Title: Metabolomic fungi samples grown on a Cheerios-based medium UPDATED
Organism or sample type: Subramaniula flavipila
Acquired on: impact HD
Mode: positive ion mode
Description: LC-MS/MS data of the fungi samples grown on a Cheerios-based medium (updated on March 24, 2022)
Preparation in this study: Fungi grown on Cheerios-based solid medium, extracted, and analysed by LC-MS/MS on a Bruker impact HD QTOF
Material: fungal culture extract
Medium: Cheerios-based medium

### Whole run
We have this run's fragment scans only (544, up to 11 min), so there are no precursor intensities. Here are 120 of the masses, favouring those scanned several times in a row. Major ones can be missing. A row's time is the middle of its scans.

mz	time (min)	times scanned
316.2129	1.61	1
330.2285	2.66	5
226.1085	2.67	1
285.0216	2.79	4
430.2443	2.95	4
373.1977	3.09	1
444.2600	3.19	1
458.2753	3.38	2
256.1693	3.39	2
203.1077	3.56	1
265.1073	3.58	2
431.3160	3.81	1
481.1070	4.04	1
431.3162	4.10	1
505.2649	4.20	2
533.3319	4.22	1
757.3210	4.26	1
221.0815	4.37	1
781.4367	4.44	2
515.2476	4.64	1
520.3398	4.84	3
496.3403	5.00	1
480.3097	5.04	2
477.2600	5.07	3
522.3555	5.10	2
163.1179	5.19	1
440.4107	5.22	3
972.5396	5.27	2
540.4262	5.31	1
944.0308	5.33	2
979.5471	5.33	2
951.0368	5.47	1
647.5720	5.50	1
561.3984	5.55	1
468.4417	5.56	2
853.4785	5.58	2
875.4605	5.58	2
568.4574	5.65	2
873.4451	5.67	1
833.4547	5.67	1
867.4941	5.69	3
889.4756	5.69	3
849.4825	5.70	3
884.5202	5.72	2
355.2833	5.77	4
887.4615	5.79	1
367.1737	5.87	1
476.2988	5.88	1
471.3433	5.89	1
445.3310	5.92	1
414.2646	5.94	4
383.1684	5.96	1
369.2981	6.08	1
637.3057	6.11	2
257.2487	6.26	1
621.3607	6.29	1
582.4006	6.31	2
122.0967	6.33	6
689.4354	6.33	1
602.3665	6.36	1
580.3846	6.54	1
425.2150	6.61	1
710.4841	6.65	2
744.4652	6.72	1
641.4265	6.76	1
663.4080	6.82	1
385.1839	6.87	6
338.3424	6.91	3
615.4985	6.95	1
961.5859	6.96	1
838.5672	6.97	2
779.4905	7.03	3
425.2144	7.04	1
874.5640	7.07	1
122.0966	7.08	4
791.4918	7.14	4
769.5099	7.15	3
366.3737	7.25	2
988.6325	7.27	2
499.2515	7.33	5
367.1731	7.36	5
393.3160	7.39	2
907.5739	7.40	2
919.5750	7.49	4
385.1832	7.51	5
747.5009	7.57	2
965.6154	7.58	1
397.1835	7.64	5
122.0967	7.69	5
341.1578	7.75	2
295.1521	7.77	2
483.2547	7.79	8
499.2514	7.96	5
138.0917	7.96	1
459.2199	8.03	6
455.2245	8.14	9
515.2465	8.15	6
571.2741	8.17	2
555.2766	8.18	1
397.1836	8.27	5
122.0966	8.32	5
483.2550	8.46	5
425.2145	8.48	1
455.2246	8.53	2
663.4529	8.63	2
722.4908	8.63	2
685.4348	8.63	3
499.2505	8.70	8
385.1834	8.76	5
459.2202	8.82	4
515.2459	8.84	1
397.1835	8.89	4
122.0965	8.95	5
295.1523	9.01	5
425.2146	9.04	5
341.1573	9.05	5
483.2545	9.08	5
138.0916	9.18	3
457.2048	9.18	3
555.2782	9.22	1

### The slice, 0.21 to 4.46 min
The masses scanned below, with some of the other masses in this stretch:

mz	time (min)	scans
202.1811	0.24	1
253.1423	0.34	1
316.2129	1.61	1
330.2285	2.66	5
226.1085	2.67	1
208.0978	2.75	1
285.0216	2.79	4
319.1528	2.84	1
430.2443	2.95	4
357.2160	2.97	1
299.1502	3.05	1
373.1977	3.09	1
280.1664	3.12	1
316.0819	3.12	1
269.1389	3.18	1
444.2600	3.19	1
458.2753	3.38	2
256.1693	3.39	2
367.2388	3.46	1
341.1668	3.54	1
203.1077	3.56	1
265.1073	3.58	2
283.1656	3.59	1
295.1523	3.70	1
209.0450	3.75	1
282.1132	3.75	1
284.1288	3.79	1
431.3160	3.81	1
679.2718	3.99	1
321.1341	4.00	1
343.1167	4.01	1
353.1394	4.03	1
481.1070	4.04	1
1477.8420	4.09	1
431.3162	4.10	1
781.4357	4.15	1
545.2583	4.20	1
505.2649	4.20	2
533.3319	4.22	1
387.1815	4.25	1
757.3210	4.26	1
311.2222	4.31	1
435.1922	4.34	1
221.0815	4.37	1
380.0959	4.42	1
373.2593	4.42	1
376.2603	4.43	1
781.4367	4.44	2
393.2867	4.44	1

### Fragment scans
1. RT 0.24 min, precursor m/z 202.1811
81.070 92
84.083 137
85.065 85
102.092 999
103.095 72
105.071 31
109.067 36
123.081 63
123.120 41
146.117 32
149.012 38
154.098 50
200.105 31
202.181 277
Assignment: C11H24NO2+; most likely C11H23NO2 as [M+H]+. No structure assigned. This scan alone may not settle the call. Estimated probability 0.86.
Structure candidates for C11H23NO2 [M+H]+, most likely first: 4-Hydroxy-1-(2-hydroxyethyl)-2,2,6,6-tetramethylpiperidine, CC1(C)CC(O)CC(C)(C)N1CCO (0.39); something else (0.61)

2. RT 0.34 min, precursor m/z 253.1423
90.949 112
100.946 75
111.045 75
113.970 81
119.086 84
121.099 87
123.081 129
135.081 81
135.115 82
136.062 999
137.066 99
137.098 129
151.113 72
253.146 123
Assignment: Low-mass fragments fit 119.086 C9H11+. No formula scored well. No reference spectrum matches.

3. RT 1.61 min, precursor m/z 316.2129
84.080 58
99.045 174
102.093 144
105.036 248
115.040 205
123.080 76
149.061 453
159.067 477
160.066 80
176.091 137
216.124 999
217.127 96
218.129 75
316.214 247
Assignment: Fragments: 216.124 C10H18NO4+, 176.091 C7H14NO4+, 159.067 C7H11O4+, 149.061 C9H9O2+, 115.040 C5H7O3+, 99.045 C5H7O2+. Tentatively COC(=O)CCC(=O)OCCN1C(C)(C)CC(O)CC1(C)C or a related isomer (C16H29NO5, [M+H]+). Estimated probability 0.52.
Structure candidates for C16H29NO5 [M+H]+, most likely first: COC(=O)CCC(=O)OCCN1C(C)(C)CC(O)CC1(C)C (0.41); C=C(CC(=O)OC)OOCCN1C(C)(C)CC(O)CC1(C)C (0.07); COC(=O)CCC(=O)OCCN1C(C)(C)CCC(O)C1(C)C (0.05); something else (0.47)

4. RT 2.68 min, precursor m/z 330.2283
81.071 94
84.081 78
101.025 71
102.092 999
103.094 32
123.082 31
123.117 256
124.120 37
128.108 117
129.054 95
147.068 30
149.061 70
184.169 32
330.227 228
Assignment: Fragments: 128.108 C7H14NO+, 123.117 C9H15+, 102.092 C5H12NO+. C17H32NO5+; most likely C17H31NO5 as [M+H]+. No structure assigned. Estimated probability 0.77.
Structure candidates for C17H31NO5 [M+H]+, most likely first: CCOC(=O)CCC(=O)OC1CC(C)(C)N(CCO)C(C)(C)C1 (in silico) (0.19); something else (0.81)

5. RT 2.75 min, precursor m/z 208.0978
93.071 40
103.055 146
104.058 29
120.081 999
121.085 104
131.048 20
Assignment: Assigned ions: 120.081 C8H10N+, 103.055 C8H7+, 93.071 C7H9+. C11H13NO3, seen as [M+H]+. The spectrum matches N-acetylphenylalanine, CC(=O)NC(Cc1ccccc1)C(=O)O (MSI level 2). Class: Organic acids and derivatives > Carboxylic acids and derivatives.

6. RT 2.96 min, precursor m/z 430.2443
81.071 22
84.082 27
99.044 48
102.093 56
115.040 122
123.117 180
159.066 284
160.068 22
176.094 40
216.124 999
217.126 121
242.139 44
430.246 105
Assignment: Assigned ions: 216.124 C10H18NO4+, 159.066 C7H11O4+, 123.117 C9H15+. [M+H]+ of C21H35NO8, probably COC(=O)CCC(=O)OCCN1C(C)(C)CC(OC(=O)CCC(=O)OC)CC1(C)C. Estimated probability 0.78. Class: Carboxylic acids and derivatives.
Structure candidates for C21H35NO8 [M+H]+, most likely first: COC(=O)CCC(=O)OCCN1C(C)(C)CC(OC(=O)CCC(=O)OC)CC1(C)C (0.78); something else (0.22)

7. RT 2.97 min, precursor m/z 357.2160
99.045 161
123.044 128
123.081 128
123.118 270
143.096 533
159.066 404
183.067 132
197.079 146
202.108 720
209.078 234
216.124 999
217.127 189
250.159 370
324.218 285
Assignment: Reads as magnesium adduct ion (MgC17H34N2O2Cl+). Estimated probability 0.51.

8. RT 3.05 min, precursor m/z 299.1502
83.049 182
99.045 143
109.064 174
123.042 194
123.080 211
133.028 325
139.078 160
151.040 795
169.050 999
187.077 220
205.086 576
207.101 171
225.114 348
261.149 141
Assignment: Tentative composition C15H23O6+. This scan alone may not settle the call. Estimated probability 0.61.

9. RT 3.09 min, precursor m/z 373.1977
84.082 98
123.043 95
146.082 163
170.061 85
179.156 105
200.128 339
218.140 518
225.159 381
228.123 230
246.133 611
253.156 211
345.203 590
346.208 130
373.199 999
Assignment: Precursor loses CO to 345.203. Assigned ions: 345.203 C16H29N2O6+, 246.133 C11H20NO5+. C17H29N2O7+; most likely C17H28N2O7 as [M+H]+. No structure assigned. Estimated probability 0.80.

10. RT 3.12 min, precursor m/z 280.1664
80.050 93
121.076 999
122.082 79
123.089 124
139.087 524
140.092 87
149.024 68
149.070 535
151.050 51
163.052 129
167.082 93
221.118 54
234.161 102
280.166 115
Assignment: Fragments: 149.070 C8H9N2O+, 121.076 C7H9N2+. C14H22N3O3+; most likely C14H21N3O3 as [M+H]+. No structure assigned. Estimated probability 0.98. Class: Carboxylic acids and derivatives.
Structure candidates for C14H21N3O3 [M+H]+, most likely first: Cc1nc(C)c(C(=O)NC(CC(C)C)C(=O)O)nc1C (0.06); CCC(C)C(NC(=O)c1nc(C)c(C)nc1C)C(=O)O (0.04); something else (0.90)

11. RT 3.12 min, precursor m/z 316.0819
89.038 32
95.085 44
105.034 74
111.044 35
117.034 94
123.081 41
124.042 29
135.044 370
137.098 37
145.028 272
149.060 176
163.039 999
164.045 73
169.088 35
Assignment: Fragments: 163.039 C9H7O3+, 149.060 C9H9O2+, 145.028 C9H5O2+, 135.044 C8H7O2+, 117.034 C8H5O+, 105.034 C7H5O+. Composition C16H14NO6+; not identified further. Estimated probability 1.00. Class: Cinnamic acids and derivatives.

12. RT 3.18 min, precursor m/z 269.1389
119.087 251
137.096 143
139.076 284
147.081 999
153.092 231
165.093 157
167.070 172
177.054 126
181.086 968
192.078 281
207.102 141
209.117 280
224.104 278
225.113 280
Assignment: Fragments: 225.113 C12H17O4+, 209.117 C12H17O3+, 181.086 C10H13O3+, 147.081 C10H11O+, 139.076 C8H11O2+, 119.087 C9H11+. Composition C14H21O5+; not identified further. Estimated probability 0.97.

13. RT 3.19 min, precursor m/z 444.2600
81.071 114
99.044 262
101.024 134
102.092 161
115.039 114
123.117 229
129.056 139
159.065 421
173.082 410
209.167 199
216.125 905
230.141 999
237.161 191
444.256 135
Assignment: Assigned ions: 230.141 C11H20NO4+, 216.125 C10H18NO4+, 173.082 C8H13O4+, 159.065 C7H11O4+. Tentative composition C22H38NO8+. Estimated probability 0.69.
Structure candidates for C22H37NO8 [M+H]+, most likely first: CCOC(=O)CCC(=O)OCCN1C(C)(C)CC(OC(=O)CCC(=O)OC)CC1(C)C (in silico) (0.12); something else (0.88)

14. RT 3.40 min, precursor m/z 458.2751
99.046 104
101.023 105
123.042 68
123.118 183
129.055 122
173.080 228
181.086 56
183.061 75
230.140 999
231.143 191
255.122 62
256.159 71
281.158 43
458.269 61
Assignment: Peaks explained: 230.140 C11H20NO4+, 129.055 C6H9O3+, 123.118 C9H15+. C23H40NO8+; most likely C23H39NO8 as [M+H]+. No structure assigned. Estimated probability 0.87. Class: Carboxylic acids and derivatives.
Structure candidates for C23H39NO8 [M+H]+, most likely first: CCOC(=O)CCC(=O)OCCN1C(C)(C)CC(OC(=O)CCC(=O)OCC)CC1(C)C (in silico) (0.22); something else (0.78)

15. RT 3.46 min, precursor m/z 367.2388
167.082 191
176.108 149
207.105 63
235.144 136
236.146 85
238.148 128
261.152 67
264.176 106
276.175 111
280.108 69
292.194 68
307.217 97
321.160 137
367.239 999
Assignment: Precursor loses C2H4O2 to 307.217, C3H9NO2 to 276.175. Assigned product ions: 235.144 C13H19N2O2+, 176.108 C11H14NO+, 167.082 C8H11N2O2+. [M+H]+ of C23H30N2O2, probably Fumigaclavine C, C=CC(C)(C)c1[nH]c2cccc3c2c1CC1C3C(OC(C)=O)C(C)CN1C. Estimated probability 0.72.
Structure candidates for C23H30N2O2 [M+H]+, most likely first: Fumigaclavine C, C=CC(C)(C)c1[nH]c2cccc3c2c1CC1C3C(OC(C)=O)C(C)CN1C (0.72); something else (0.28)

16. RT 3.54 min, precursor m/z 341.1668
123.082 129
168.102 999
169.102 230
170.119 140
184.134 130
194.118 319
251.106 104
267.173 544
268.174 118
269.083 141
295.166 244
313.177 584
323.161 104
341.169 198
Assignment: No formula scored well. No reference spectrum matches.

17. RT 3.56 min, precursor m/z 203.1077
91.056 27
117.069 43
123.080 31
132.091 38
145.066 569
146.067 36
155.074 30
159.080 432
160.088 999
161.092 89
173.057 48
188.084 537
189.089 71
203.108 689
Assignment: Fragments: 159.080 C11H11O+, 145.066 C10H9O+. Composition C13H15O2+; not identified further. Estimated probability 1.00.
Structure candidates for C13H14O2 [M+H]+, most likely first: 2,3,5,7-tetramethylchromen-4-one, Cc1cc(C)c2c(=O)c(C)c(C)oc2c1 (0.15); 2,3,6,7-tetramethylchromen-4-one, Cc1cc2oc(C)c(C)c(=O)c2cc1C (0.09); something else (0.76)

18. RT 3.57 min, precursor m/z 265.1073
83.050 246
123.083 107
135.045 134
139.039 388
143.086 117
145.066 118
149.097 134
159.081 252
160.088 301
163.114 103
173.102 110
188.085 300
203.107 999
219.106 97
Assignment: Fragment formulas: 203.107 C13H15O2+, 159.081 C11H11O+, 149.097 C10H13O+, 139.039 C7H7O3+, 135.045 C8H7O2+, 83.050 C5H7O+. C14H17O5+; most likely C14H16O5 as [M+H]+. No structure assigned. Estimated probability 0.94.
Structure candidates for C14H16O5 [M+H]+, most likely first: Infectopyrone, COc1cc(C(C)=CC(C)=CC(=O)O)oc(=O)c1C (0.19); something else (0.81)

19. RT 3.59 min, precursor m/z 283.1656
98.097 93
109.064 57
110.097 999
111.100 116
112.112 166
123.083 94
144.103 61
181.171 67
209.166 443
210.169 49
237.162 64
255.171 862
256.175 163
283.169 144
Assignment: Precursor loses CO to 255.171, C2H2O3 to 209.166. C14H23N2O4+; most likely C14H22N2O4 as [M+H]+. No structure assigned. Estimated probability 0.83. Class: Carboxylic acids and derivatives.

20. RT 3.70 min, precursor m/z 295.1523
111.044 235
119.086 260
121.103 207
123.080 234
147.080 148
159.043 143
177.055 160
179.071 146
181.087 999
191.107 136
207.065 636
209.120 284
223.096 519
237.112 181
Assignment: Tentative composition C16H23O5+. This scan alone may not settle the call. Estimated probability 0.64.

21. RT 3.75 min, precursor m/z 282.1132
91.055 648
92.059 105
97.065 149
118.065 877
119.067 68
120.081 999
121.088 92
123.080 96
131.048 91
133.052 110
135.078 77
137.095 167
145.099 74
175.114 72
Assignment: Assigned ions: 120.081 C8H10N+, 118.065 C8H8N+, 91.055 C7H7+. Tentative composition C17H16NO3+. Estimated probability 0.57.

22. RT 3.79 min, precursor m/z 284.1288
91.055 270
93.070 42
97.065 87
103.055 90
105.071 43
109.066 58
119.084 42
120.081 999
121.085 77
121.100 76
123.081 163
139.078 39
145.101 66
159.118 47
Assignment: Assigned product ions: 120.081 C8H10N+, 103.055 C8H7+, 91.055 C7H7+. C17H18NO3+; most likely C17H17NO3 as [M+H]+. No structure assigned. Estimated probability 0.94.
Structure candidates for C17H17NO3 [M+H]+, most likely first: O=C(Cc1ccccc1)NC(Cc1ccccc1)C(=O)O (0.19); something else (0.81)

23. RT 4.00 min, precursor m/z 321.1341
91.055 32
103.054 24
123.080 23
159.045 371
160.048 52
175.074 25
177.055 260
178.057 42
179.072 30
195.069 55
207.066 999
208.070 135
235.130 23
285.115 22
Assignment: Fragments: 207.066 C11H11O4+, 179.072 C10H11O3+, 177.055 C10H9O3+, 159.045 C10H7O2+. C17H20O6, seen as [M+H]+. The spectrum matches mycophenolic acid, COc1c(C)c2c(c(O)c1CC=C(C)CCC(=O)O)C(=O)OC2 (MSI level 2). Compound class: Organoheterocyclic compounds / Isocoumarans.

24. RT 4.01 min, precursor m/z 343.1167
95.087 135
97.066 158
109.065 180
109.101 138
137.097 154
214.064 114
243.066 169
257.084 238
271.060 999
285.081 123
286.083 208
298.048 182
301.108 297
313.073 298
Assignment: Comes out with scan 23, and the two masses fit one molecule, C17H20O6, as [M+H]+ there and [M+Na]+ here. That would make the ion C17H20NaO6+.

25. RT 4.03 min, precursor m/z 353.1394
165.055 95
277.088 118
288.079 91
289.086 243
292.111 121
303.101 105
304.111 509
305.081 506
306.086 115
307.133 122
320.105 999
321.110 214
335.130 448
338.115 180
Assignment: Composition C21H21O5+; not identified further. Estimated probability 0.99.

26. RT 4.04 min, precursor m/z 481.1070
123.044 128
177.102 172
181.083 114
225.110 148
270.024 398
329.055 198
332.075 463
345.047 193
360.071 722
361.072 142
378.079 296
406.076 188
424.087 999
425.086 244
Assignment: Precursor loses C2H5NO2 to 406.076. Tentative formulas, best first: C20H21N2O12+ 0.15. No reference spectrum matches.

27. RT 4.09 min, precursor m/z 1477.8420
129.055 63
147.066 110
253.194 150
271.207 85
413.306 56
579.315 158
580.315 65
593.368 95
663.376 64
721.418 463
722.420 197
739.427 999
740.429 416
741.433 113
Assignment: Composition C78H125O26+; not identified further. Another ion of the same compound would help confirm this. Much of the strong signal is not assigned to this ion.

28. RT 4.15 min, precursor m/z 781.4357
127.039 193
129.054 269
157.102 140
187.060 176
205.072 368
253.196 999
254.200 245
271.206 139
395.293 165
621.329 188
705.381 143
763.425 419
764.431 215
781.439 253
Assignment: Assigned ions: 763.425 C41H63O13+, 253.196 C19H25+, 205.072 C8H13O6+. C41H65O14+; most likely C41H64O14 as [M+H]+. No structure assigned. Estimated probability 0.95. Class: Steroids and steroid derivatives.

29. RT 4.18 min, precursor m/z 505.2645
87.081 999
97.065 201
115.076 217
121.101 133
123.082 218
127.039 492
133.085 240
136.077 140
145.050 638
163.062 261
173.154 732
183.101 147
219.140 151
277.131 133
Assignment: Low-mass fragments fit 136.077 C8H10NO+, 115.076 C6H11O2+. No formula scored well. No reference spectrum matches.

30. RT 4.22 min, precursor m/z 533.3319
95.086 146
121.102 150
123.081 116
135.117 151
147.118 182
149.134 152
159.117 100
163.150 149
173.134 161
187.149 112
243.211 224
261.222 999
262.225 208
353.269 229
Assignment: Assigned product ions: 353.269 C21H37O4+, 261.222 C18H29O+, 243.211 C18H27+, 173.134 C13H17+, 149.134 C11H17+, 147.118 C11H15+. C27H49O10+; most likely C27H48O10 as [M+H]+. No structure assigned. Estimated probability 0.92. Class: Fatty Acyls.

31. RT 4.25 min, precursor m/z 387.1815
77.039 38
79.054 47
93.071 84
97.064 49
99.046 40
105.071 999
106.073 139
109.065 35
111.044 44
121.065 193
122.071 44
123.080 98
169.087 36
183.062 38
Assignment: Assigned product ions: 121.065 C8H9O+, 111.044 C6H7O2+, 105.071 C8H9+, 99.046 C5H7O2+, 93.071 C7H9+, 79.054 C6H7+. C22H27O6+; most likely C22H26O6 as [M+H]+. No structure assigned. Estimated probability 0.87.
Structure candidates for C22H26O6 [M+H]+, most likely first: Cc1ccc(C2OC3COC(c4ccc(C)cc4)OC3C(C(O)CO)O2)cc1 (0.51); Cc1ccc(C2OCC(C3OC(c4ccc(C)cc4)OC3C(O)CO)O2)cc1 (0.05); Cc1ccc(C2OCC(C(O)C(O)C3COC(c4ccc(C)cc4)O3)O2)cc1 (0.04); something else (0.40)

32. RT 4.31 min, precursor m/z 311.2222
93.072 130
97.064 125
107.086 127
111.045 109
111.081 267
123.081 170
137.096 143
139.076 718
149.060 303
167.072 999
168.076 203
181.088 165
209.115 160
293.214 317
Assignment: Assigned product ions: 167.072 C9H11O3+, 139.076 C8H11O2+. Composition C18H31O4+; not identified further. Estimated probability 1.00.

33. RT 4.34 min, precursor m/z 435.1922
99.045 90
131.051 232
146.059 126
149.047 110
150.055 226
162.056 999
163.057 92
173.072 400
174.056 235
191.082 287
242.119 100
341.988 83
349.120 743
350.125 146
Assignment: Assigned ions: 349.120 C20H17N2O4+, 191.082 C10H11N2O2+, 174.056 C10H8NO2+, 173.072 C10H9N2O+, 162.056 C9H8NO2+, 131.051 C9H7O+. Composition C25H27N2O5+; not identified further. Estimated probability 0.92. Class: Carboxylic acids and derivatives.

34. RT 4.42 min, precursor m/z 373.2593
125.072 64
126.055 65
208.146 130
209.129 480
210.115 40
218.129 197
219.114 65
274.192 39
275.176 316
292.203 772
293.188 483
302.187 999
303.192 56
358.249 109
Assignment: Tentative composition C20H37O6+. This scan alone may not settle the call.

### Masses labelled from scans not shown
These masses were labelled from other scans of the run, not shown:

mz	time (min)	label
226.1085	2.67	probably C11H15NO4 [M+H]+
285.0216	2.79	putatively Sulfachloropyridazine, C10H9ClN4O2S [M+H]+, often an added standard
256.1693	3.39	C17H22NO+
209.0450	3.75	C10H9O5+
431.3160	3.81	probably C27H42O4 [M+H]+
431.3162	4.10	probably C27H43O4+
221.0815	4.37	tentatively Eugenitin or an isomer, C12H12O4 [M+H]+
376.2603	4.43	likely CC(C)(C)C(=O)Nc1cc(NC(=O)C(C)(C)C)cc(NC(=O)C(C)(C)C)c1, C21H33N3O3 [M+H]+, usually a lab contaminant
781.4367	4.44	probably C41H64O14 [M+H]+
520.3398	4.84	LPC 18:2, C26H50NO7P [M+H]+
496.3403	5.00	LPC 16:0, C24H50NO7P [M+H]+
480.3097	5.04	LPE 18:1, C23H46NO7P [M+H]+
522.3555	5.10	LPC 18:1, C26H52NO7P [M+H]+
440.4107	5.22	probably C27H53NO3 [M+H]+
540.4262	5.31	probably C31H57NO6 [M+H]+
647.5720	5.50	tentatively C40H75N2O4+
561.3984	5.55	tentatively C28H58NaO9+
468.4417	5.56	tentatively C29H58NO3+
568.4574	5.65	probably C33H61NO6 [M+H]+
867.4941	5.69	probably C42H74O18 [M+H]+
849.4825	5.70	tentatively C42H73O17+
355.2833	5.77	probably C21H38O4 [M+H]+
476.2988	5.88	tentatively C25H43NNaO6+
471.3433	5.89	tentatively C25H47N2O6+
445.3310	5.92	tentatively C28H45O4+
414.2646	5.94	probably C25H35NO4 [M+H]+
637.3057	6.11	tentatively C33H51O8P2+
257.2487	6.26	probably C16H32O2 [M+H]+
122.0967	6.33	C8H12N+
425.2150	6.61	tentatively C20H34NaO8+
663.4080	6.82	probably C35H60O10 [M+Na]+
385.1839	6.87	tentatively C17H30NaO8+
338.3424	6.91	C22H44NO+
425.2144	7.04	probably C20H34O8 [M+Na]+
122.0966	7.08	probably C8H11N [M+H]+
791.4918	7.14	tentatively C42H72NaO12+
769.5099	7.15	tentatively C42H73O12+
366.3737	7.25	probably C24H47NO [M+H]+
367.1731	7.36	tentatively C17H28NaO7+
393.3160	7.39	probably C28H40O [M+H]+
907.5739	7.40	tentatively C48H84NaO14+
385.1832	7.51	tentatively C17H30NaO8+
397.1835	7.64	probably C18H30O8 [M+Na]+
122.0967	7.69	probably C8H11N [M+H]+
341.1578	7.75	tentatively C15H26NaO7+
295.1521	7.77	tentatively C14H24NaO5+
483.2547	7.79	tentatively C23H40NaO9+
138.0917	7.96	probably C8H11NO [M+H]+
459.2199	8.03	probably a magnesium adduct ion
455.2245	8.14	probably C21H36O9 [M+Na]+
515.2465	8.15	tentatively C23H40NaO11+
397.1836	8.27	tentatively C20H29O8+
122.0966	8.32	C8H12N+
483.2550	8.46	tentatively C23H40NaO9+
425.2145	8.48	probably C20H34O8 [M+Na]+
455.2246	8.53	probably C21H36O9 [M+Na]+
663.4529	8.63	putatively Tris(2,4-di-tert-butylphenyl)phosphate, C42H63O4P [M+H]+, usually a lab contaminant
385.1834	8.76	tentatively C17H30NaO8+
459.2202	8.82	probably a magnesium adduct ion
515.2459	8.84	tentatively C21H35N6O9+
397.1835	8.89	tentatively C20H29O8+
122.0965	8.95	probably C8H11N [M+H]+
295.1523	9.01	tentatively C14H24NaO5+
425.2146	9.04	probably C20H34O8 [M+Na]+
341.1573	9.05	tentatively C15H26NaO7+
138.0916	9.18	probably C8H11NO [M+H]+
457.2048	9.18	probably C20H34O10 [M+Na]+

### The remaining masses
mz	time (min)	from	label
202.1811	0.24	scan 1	probably C11H23NO2 [M+H]+
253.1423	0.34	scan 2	unlabelled
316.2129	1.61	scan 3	tentatively COC(=O)CCC(=O)OCCN1C(C)(C)CC(O)CC1(C)C or an isomer, C16H29NO5 [M+H]+, usually a lab contaminant
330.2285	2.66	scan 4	probably C17H31NO5 [M+H]+
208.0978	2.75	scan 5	putatively N-acetylphenylalanine, C11H13NO3 [M+H]+
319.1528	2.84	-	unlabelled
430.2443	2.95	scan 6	likely COC(=O)CCC(=O)OCCN1C(C)(C)CC(OC(=O)CCC(=O)OC)CC1(C)C, C21H35NO8 [M+H]+, usually a lab contaminant
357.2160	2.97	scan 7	probably a magnesium adduct ion
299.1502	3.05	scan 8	tentatively C15H23O6+
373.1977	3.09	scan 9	probably C17H28N2O7 [M+H]+
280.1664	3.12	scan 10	probably C14H21N3O3 [M+H]+
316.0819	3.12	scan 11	C16H14NO6+
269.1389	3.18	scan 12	C14H21O5+
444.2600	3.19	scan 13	tentatively C22H38NO8+
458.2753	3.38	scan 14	probably C23H39NO8 [M+H]+
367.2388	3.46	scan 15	likely Fumigaclavine C, C23H30N2O2 [M+H]+
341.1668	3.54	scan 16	unlabelled
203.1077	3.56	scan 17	C13H15O2+
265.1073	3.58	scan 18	probably C14H16O5 [M+H]+
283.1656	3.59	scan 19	probably C14H22N2O4 [M+H]+
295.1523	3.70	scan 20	tentatively C16H23O5+
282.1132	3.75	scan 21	tentatively C17H16NO3+
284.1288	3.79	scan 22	probably C17H17NO3 [M+H]+
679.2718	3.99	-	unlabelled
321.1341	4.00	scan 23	putatively mycophenolic acid, C17H20O6 [M+H]+
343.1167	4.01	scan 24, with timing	probably [M+Na]+ of the molecule that gives 321.1341 (putatively mycophenolic acid)
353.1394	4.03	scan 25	C21H21O5+
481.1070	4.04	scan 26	unlabelled
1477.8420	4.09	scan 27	probably C78H125O26+ (the spectrum may be mixed)
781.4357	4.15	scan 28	probably C41H64O14 [M+H]+
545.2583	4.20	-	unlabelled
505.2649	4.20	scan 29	unlabelled
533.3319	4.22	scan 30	probably C27H48O10 [M+H]+
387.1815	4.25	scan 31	probably C22H26O6 [M+H]+
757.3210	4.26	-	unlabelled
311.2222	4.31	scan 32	C18H31O4+
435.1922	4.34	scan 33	C25H27N2O5+
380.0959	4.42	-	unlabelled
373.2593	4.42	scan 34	tentatively C20H37O6+
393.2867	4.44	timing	probably [M+NH4]+ of the molecule that gives 376.2603 (C21H33N3O3), usually a lab contaminant
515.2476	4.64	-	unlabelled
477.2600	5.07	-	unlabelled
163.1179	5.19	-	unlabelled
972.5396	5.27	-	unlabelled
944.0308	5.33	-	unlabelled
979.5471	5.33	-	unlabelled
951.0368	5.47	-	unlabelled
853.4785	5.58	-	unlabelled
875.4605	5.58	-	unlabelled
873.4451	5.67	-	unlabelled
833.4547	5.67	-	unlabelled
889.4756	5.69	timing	probably [M+Na]+ of the molecule that gives 867.4941 (C42H74O18)
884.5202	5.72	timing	probably [M+NH4]+ of the molecule that gives 867.4941 (C42H74O18)
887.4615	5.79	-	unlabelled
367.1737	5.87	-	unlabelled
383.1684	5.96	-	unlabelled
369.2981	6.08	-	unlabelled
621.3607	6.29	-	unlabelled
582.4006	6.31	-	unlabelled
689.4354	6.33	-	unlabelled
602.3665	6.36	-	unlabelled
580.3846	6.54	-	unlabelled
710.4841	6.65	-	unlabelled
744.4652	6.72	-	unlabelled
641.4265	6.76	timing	probably [M+H]+ of the molecule that gives 663.4080 (C35H60O10)
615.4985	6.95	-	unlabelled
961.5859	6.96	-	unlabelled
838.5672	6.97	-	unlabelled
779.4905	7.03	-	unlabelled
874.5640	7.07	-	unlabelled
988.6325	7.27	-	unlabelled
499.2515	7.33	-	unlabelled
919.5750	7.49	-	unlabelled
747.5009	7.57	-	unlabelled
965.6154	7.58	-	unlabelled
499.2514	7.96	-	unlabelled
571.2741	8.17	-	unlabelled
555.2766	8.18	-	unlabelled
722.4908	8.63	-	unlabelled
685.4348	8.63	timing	probably [M+Na]+ of the molecule that gives 663.4529 (putatively Tris(2,4-di-tert-butylphenyl)phosphate), usually a lab contaminant
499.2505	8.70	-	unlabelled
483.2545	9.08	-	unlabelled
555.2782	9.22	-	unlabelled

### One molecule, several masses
- At 4.00 min, 2 masses probably come from one molecule, putatively mycophenolic acid (C17H20O6): 321.1341 [M+H]+ and 343.1167 [M+Na]+.
- At 4.43 min, 2 masses probably come from one molecule, likely CC(C)(C)C(=O)Nc1cc(NC(=O)C(C)(C)C)cc(NC(=O)C(C)(C)C)c1 (C21H33N3O3), usually a lab contaminant: 376.2603 [M+H]+ and 393.2867 [M+NH4]+.
- At 5.69 min, 3 masses probably come from one molecule, C42H74O18: 867.4941 [M+H]+, 889.4756 [M+Na]+ and 884.5202 [M+NH4]+.
- At 6.82 min, 2 masses probably come from one molecule, C35H60O10: 663.4080 [M+Na]+ and 641.4265 [M+H]+.
- At 8.63 min, 2 masses probably come from one molecule, putatively Tris(2,4-di-tert-butylphenyl)phosphate (C42H63O4P), usually a lab contaminant: 663.4529 [M+H]+ and 685.4348 [M+Na]+.